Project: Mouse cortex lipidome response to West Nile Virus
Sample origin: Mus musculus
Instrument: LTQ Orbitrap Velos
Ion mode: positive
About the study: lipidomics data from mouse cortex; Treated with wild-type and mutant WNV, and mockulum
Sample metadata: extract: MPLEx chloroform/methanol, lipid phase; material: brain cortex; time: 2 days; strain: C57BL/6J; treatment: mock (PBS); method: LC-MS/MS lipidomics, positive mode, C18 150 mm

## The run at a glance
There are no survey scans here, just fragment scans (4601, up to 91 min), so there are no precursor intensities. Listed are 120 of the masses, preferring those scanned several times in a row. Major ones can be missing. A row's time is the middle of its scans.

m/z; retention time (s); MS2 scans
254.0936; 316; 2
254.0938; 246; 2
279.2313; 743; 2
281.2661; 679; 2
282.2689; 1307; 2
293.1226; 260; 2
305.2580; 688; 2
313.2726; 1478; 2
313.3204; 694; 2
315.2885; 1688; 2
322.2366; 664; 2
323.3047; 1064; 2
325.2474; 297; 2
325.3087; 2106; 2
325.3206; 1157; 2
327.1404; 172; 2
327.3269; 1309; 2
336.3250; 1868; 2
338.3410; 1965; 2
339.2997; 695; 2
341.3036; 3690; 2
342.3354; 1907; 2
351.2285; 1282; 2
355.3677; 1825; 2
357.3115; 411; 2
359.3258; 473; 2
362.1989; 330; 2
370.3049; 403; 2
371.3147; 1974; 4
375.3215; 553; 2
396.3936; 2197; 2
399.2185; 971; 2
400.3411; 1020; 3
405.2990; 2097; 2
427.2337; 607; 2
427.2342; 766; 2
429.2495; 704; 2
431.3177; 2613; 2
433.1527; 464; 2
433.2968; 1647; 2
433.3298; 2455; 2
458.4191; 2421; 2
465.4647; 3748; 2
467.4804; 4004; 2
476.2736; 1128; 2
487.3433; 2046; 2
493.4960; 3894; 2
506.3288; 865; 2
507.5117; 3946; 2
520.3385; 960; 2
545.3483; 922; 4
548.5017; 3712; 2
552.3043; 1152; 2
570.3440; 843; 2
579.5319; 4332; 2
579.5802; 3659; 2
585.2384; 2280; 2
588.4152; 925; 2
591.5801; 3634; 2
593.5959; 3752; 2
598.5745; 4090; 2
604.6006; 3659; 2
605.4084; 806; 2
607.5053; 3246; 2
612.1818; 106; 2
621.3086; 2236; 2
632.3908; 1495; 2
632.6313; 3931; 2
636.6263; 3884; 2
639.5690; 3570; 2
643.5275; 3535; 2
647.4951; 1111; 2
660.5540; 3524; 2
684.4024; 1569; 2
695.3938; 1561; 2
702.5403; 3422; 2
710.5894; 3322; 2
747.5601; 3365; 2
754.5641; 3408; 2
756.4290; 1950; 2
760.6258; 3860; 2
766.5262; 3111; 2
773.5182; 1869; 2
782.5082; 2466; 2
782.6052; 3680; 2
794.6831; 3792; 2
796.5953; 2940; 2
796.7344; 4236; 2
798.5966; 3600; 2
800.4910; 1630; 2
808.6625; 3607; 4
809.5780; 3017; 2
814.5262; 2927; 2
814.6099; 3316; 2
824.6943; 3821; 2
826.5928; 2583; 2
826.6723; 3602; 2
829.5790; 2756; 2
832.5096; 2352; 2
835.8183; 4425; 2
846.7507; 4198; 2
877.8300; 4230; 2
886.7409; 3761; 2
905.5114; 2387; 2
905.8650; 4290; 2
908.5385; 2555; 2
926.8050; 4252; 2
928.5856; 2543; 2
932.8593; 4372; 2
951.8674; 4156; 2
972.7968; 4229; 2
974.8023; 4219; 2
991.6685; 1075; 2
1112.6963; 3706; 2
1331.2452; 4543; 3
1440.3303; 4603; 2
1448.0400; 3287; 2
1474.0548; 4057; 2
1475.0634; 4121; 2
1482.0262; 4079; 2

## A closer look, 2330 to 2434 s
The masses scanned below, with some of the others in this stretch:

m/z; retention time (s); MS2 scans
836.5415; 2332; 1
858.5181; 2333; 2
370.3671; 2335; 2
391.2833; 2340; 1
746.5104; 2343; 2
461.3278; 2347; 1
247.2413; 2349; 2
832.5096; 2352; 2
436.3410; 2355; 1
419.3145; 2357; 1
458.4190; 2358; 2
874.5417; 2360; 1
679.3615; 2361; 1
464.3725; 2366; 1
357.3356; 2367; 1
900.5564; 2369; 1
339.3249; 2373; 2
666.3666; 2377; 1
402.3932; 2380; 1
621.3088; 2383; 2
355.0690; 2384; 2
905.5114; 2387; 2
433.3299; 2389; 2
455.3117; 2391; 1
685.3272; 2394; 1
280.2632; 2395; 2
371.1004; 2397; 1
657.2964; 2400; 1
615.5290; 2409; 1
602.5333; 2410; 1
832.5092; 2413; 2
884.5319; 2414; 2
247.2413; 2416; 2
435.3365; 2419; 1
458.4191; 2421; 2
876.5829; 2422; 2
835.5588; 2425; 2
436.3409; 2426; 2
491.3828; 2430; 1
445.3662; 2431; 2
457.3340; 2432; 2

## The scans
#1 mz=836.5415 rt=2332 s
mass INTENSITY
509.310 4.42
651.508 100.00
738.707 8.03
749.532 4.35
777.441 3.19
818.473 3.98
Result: Best ion formula, uncertain: C46H79NO10P+.
Assigned peaks:
- 651.508 C39H72O5P+

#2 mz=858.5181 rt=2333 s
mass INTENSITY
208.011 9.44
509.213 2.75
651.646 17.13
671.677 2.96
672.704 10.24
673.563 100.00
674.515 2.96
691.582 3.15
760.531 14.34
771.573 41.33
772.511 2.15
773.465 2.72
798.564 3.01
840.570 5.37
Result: C46H78NNaO10P+; most likely C46H78NO10P as [M+Na]+. No structure assigned. Class: Glycerophospholipids. A better scan would help confirm this.

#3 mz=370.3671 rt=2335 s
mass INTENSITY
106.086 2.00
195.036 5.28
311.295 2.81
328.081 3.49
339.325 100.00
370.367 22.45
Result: Best ion formula, uncertain: C23H48NO2+.
Assigned peaks:
- 339.325 C22H43O2+ (loss of CH5N)
- 370.367 precursor

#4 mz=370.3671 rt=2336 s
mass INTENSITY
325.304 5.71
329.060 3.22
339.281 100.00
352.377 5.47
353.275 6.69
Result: Best ion formula, uncertain: C23H48NO2+. A better scan would help confirm this. Some main peaks are unassigned, so the spectrum may be mixed.

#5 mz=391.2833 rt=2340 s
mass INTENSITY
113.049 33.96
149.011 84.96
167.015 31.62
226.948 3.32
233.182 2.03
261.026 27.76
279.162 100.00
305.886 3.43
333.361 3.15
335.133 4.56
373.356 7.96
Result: Best ion formula, uncertain: C24H39O4+. A better scan would help confirm this. Some main peaks are unassigned, so the spectrum may be mixed.

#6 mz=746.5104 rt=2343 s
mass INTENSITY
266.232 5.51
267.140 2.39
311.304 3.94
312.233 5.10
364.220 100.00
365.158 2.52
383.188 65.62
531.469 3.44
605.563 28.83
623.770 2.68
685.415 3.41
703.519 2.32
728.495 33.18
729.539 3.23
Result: Composition C43H73NO7P+; not identified further. Class: Glycerophospholipids. A better scan would help confirm this.
Assigned peaks:
- 312.233 C21H30NO+
- 383.188 C26H25NO2+•

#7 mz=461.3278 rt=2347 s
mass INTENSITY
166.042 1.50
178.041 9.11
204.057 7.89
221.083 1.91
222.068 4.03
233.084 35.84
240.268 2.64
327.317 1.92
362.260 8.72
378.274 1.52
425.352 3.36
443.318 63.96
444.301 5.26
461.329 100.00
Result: Precursor loses H2O to 443.318. Formula candidates: C28H46ClN2O+ 0.49. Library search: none.

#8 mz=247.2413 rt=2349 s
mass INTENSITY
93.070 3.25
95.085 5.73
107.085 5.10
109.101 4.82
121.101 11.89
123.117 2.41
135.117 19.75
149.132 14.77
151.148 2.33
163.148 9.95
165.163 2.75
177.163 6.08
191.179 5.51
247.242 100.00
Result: Composition C18H31+; not identified further.
Assigned peaks:
- 93.070 C7H9+
- 95.085 C7H11+
- 107.085 C8H11+
- 109.101 C8H13+
- 121.101 C9H13+
- 123.117 C9H15+
- 135.117 C10H15+
- 149.132 C11H17+ (loss of C7H14)
- 151.148 C11H19+ (loss of C7H12)
- 163.148 C12H19+ (loss of C6H12)
- 165.163 C12H21+ (loss of C6H10)
- 177.163 C13H21+ (loss of C5H10)
- 191.179 C14H23+ (loss of C4H8)
- 247.242 precursor

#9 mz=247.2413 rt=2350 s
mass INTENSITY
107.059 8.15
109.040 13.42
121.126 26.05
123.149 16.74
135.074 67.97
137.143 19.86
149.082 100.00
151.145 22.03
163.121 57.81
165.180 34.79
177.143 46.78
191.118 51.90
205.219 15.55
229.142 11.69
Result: Composition C18H31+; not identified further. A better scan would help confirm this. Some main peaks are unassigned, so the spectrum may be mixed.

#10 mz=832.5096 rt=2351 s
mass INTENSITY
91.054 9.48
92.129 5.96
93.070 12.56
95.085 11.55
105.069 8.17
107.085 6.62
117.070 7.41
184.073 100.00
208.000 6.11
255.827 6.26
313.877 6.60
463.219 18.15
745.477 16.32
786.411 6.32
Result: C46H75NO10P+; most likely C46H74NO10P as [M+H]+. No structure assigned. Class: Glycerophospholipids.
Assigned peaks:
- 91.054 C7H7+
- 93.070 C7H9+
- 95.085 C7H11+
- 105.069 C8H9+
- 107.085 C8H11+
- 117.070 C9H9+
- 184.073 C5H15NO4P+
- 208.000 C5H7NO6P+
- 745.477 C43H70O8P+ (loss of C3H5NO2)

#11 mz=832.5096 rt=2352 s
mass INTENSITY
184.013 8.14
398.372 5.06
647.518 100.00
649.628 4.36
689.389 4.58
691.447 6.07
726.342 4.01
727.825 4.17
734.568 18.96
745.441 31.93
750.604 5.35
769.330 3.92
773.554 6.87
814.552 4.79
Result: Likely the lipid PS 40:8 (C46H74NO10P, [M+H]+). A better scan would help confirm this.
Assigned peaks:
- 691.447 C43H64O5P+
- 745.441 C42H66O9P+ (loss of C4H9NO)

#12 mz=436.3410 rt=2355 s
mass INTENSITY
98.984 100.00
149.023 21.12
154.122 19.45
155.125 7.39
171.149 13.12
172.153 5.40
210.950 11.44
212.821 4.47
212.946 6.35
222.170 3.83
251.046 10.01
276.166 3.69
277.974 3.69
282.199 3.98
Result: Best ion formula, uncertain: C26H46NO4+. A better scan would help confirm this. Some main peaks are unassigned, so the spectrum may be mixed.

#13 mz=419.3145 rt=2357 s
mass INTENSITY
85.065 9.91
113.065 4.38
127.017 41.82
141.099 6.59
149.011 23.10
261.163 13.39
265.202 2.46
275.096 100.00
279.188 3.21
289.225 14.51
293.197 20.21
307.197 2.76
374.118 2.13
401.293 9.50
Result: Best ion formula, uncertain: C26H43O4+. A better scan would help confirm this. Some main peaks are unassigned, so the spectrum may be mixed.

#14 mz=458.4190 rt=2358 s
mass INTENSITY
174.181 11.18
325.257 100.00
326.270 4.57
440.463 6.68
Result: Composition C27H56NO4+; not identified further. A better scan would help confirm this. Some main peaks are unassigned, so the spectrum may be mixed.

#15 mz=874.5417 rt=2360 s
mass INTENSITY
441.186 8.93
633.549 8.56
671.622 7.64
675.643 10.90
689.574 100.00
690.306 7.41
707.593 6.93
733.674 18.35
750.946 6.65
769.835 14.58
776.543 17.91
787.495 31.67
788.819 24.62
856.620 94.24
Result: Best ion formula, uncertain: C45H81NO13P+. Another ion of the same compound would help confirm this.

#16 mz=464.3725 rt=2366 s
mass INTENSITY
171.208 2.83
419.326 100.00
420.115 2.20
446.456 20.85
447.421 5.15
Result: Composition C28H50NO4+; not identified further. A better scan would help confirm this. Some main peaks are unassigned, so the spectrum may be mixed.

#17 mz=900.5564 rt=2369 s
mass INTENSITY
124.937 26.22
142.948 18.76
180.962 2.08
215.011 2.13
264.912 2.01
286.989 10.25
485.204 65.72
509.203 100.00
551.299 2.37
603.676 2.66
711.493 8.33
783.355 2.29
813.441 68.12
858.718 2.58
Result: Best ion formula, uncertain: C47H83NO13P+. Another ion of the same compound would help confirm this.

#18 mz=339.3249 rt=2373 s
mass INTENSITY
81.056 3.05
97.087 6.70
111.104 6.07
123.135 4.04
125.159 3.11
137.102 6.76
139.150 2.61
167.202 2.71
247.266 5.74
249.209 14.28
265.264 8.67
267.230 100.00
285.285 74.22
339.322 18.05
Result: Best ion formula, uncertain: C22H43O2+.

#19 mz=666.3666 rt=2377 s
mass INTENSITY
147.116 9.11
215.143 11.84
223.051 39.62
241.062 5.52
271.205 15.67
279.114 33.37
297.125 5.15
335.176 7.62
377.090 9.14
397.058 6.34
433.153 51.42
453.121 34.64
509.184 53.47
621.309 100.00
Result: Precursor loses C2H7N to 621.309. By mass alone: 147.116 C11H15+. Formula candidates: C35H58NO7P2+ 0.28. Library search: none.

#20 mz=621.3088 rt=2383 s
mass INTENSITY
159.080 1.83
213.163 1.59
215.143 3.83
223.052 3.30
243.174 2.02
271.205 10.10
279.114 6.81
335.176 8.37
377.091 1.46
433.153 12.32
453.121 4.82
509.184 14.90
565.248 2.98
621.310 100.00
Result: C33H51O7P2+; most likely C33H50O7P2 as [M+H]+. No structure assigned. Class: Benzene and substituted derivatives.
Assigned peaks:
- 159.080 C11H11O+
- 213.163 C16H21+
- 215.143 C15H19O+
- 223.052 C11H12O3P+
- 243.174 C17H23O+
- 271.205 C19H27O+
- 279.114 C15H20O3P+
- 335.176 C19H28O3P+
- 377.091 C15H23O7P2+
- 433.153 C19H31O7P2+
- 453.121 C21H27O7P2+
- 509.184 C25H35O7P2+
- 565.248 C29H43O7P2+ (loss of C4H8)
- 621.310 precursor

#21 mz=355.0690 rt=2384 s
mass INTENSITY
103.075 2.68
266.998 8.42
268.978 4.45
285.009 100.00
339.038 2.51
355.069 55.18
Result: Likely siloxane background ion.

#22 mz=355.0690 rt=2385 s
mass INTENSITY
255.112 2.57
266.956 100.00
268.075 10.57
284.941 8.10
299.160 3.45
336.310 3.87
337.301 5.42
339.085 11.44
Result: Likely inorganic or metal-containing ion.

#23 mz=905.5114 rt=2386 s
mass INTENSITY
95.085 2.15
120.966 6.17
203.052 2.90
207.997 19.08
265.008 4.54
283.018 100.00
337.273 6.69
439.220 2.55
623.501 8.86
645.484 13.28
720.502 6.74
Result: C47H79NaO13P+; most likely C47H79O13P as [M+Na]+. No structure assigned. Class: Glycerophospholipids.
Assigned peaks:
- 265.008 C6H11NaO8P+
- 283.018 C6H13NaO9P+
- 337.273 C21H37O3+

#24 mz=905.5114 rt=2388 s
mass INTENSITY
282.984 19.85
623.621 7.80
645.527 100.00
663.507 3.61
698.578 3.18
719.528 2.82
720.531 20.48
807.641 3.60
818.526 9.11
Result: C47H79NaO13P+; most likely C47H79O13P as [M+Na]+. No structure assigned. Class: Glycerophospholipids. A better scan would help confirm this.
Assigned peaks:
- 645.527 C37H73O8+

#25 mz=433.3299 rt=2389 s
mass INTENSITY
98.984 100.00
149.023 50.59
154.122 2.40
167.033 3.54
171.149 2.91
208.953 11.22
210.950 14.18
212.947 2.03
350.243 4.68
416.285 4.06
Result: Best ion formula, uncertain: C27H45O4+. Some main peaks are unassigned, so the spectrum may be mixed.

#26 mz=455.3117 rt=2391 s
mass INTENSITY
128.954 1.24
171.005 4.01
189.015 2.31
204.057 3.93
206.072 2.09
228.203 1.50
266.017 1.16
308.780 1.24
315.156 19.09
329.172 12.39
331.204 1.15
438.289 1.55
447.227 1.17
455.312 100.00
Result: C27H44NaO4+; most likely C27H44O4 as [M+Na]+. No structure assigned. Class: Benzene and substituted derivatives.
Assigned peaks:
- 315.156 C17H24NaO4+
- 329.172 C18H26NaO4+
- 455.312 precursor
Possible structures for C27H44O4 [M+Na]+ (probability):
- 2-O-decyl 1-O-nonyl benzene-1,2-dicarboxylate, CCCCCCCCCCOC(=O)c1ccccc1C(=O)OCCCCCCCCC: 0.45
- CC(C)CCCCCCCOC(=O)c1ccccc1C(=O)OCCCCCCC(C)C: 0.08
- 2-O-(8-methylnonyl) 1-O-nonyl benzene-1,2-dicarboxylate, CCCCCCCCCOC(=O)c1ccccc1C(=O)OCCCCCCCC(C)C: 0.05
- 1-O-decyl 2-O-(7-methyloctyl) benzene-1,2-dicarboxylate, CCCCCCCCCCOC(=O)c1ccccc1C(=O)OCCCCCCC(C)C: 0.03
- something else: 0.39

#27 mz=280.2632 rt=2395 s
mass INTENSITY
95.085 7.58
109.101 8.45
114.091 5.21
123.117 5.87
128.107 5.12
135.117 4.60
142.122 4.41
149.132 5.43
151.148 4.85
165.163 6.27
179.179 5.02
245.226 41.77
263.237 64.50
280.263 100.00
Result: Composition C18H34NO+; not identified further. Class: Fatty Acyls.
Assigned peaks:
- 95.085 C7H11+
- 109.101 C8H13+
- 114.091 C6H12NO+
- 123.117 C9H15+
- 128.107 C7H14NO+
- 135.117 C10H15+
- 142.122 C8H16NO+
- 149.132 C11H17+
- 151.148 C11H19+
- 165.163 C12H21+
- 179.179 C13H23+
- 245.226 C18H29+ (loss of H2O + NH3)
- 263.237 C18H31O+ (loss of NH3)
- 280.263 precursor

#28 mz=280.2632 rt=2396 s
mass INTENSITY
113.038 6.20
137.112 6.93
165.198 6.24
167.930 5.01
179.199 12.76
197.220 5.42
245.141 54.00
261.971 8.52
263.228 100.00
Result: Composition C18H34NO+; not identified further. A better scan would help confirm this. Some main peaks are unassigned, so the spectrum may be mixed.

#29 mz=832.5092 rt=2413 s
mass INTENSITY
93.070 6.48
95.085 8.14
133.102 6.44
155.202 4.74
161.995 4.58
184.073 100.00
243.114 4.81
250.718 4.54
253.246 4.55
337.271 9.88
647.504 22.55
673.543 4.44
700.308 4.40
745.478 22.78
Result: C46H75NO10P+; most likely C46H74NO10P as [M+H]+. No structure assigned. Class: Glycerophospholipids.
Assigned peaks:
- 93.070 C7H9+
- 95.085 C7H11+
- 133.102 C10H13+
- 161.995 C4H5NO4P+
- 184.073 C5H15NO4P+
- 243.114 C12H20O3P+
- 647.504 C43H67O4+
- 745.478 C43H70O8P+ (loss of C3H5NO2)

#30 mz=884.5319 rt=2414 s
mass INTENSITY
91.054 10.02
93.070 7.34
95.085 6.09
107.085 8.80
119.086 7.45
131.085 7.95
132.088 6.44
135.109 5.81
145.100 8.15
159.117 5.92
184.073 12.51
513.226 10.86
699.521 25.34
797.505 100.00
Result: Best ion formula, uncertain: C46H78NO15+.
Assigned peaks:
- 91.054 C7H7+
- 93.070 C7H9+
- 95.085 C7H11+
- 107.085 C8H11+
- 119.086 C9H11+
- 131.085 C10H11+
- 145.100 C11H13+
- 159.117 C12H15+
- 797.505 C43H73O13+ (loss of C3H5NO2)

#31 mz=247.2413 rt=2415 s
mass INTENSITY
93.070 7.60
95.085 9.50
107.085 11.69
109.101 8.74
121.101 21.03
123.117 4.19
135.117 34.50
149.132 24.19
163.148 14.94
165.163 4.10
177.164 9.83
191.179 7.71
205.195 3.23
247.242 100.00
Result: Composition C18H31+; not identified further.
Assigned peaks:
- 93.070 C7H9+
- 95.085 C7H11+
- 107.085 C8H11+
- 109.101 C8H13+
- 121.101 C9H13+
- 123.117 C9H15+
- 135.117 C10H15+
- 149.132 C11H17+ (loss of C7H14)
- 163.148 C12H19+ (loss of C6H12)
- 165.163 C12H21+ (loss of C6H10)
- 177.164 C13H21+ (loss of C5H10)
- 191.179 C14H23+ (loss of C4H8)
- 205.195 C15H25+ (loss of C3H6)
- 247.242 precursor

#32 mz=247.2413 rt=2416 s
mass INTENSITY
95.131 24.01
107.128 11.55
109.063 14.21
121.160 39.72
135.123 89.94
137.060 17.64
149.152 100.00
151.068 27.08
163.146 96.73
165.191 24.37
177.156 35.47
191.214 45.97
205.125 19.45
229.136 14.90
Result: Composition C18H31+; not identified further. A better scan would help confirm this. Some main peaks are unassigned, so the spectrum may be mixed.

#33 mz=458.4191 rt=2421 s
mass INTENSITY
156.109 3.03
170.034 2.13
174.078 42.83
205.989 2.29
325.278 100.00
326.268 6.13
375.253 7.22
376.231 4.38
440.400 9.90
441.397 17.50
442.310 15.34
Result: Composition C27H56NO4+; not identified further. A better scan would help confirm this. Some main peaks are unassigned, so the spectrum may be mixed.

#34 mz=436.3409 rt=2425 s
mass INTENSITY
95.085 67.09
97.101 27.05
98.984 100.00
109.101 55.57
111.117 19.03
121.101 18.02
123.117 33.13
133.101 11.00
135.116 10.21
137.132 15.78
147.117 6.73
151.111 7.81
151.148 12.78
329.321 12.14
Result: Best ion formula, uncertain: C26H46NO4+. A better scan would help confirm this.
Assigned peaks:
- 95.085 C7H11+
- 97.101 C7H13+
- 109.101 C8H13+
- 111.117 C8H15+
- 121.101 C9H13+
- 123.117 C9H15+
- 133.101 C10H13+
- 135.116 C10H15+
- 137.132 C10H17+
- 147.117 C11H15+
- 151.111 C10H15O+
- 151.148 C11H19+
- 329.321 C24H41+
Possible structures for C26H42O4 [M+NH4]+ (probability):
- Maxacalcitol, C=C1C(=CC=C2CCCC3(C)C2CCC3C(C)OCCC(C)(C)O)CC(O)CC1O: 0.21
- something else: 0.79

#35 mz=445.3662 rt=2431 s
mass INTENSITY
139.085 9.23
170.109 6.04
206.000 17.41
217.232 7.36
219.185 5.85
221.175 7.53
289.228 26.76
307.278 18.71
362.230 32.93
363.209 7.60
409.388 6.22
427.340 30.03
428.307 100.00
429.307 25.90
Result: Best ion formula, uncertain: C29H49O3+. A better scan would help confirm this. Some main peaks are unassigned, so the spectrum may be mixed.

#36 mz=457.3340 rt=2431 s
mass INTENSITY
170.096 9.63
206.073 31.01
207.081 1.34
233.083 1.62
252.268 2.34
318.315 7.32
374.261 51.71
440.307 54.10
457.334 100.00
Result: Precursor loses NH3 to 440.307. By mass alone: 170.096 C12H12N+. Formula candidates: C29H46ClN2+ 0.12. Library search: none.

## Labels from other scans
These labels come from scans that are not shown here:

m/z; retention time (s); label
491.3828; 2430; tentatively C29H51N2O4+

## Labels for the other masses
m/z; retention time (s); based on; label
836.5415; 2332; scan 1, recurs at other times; tentatively C46H79NO10P+ (perhaps background, or a peak's tail)
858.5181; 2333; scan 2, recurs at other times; probably C46H78NO10P [M+Na]+ (perhaps background, or a peak's tail)
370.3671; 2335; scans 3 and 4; tentatively C23H48NO2+
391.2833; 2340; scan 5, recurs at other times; tentatively C24H39O4+ (the spectrum may be mixed) (perhaps background, or a peak's tail)
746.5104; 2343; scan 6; probably C43H73NO7P+
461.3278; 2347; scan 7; not assigned
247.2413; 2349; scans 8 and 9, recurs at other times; C18H31+ (perhaps background, or a peak's tail)
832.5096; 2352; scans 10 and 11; likely PS 40:8, C46H74NO10P [M+H]+
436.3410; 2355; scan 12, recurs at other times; tentatively C26H46NO4+ (the spectrum may be mixed) (perhaps background, or a peak's tail)
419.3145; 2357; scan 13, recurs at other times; tentatively C26H43O4+ (the spectrum may be mixed) (perhaps background, or a peak's tail)
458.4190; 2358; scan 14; probably C27H56NO4+ (the spectrum may be mixed)
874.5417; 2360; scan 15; tentatively C45H81NO13P+
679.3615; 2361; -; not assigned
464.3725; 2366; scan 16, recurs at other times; probably C28H50NO4+ (the spectrum may be mixed) (perhaps background, or a peak's tail)
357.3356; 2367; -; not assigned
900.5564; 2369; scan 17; tentatively C47H83NO13P+
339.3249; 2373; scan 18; tentatively C22H43O2+
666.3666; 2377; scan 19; not assigned
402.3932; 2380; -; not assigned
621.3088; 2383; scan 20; probably C33H50O7P2 [M+H]+
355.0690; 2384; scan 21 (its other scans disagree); probably a siloxane background ion
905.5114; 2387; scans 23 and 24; probably C47H79O13P [M+Na]+
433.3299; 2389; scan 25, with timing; probably [M+H]+ of the molecule that gives 455.3117 (C27H44O4)
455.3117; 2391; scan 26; probably C27H44O4 [M+Na]+
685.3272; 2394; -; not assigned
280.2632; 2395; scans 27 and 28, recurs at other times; C18H34NO+ (perhaps background, or a peak's tail)
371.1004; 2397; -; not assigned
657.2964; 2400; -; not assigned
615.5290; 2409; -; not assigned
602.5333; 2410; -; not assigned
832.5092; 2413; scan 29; probably C46H74NO10P [M+H]+
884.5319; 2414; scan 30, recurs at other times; tentatively C46H78NO15+ (perhaps background, or a peak's tail)
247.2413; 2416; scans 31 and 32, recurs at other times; C18H31+ (perhaps background, or a peak's tail)
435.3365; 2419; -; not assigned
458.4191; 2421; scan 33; probably C27H56NO4+ (the spectrum may be mixed)
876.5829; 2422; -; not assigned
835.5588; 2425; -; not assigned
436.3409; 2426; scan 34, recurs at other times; tentatively C26H46NO4+ (perhaps background, or a peak's tail)
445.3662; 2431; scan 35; tentatively C29H49O3+ (the spectrum may be mixed)
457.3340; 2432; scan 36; not assigned

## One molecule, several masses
- At 2391 s, 2 masses probably come from one molecule, C27H44O4: 455.3117 [M+Na]+ and 433.3299 [M+H]+.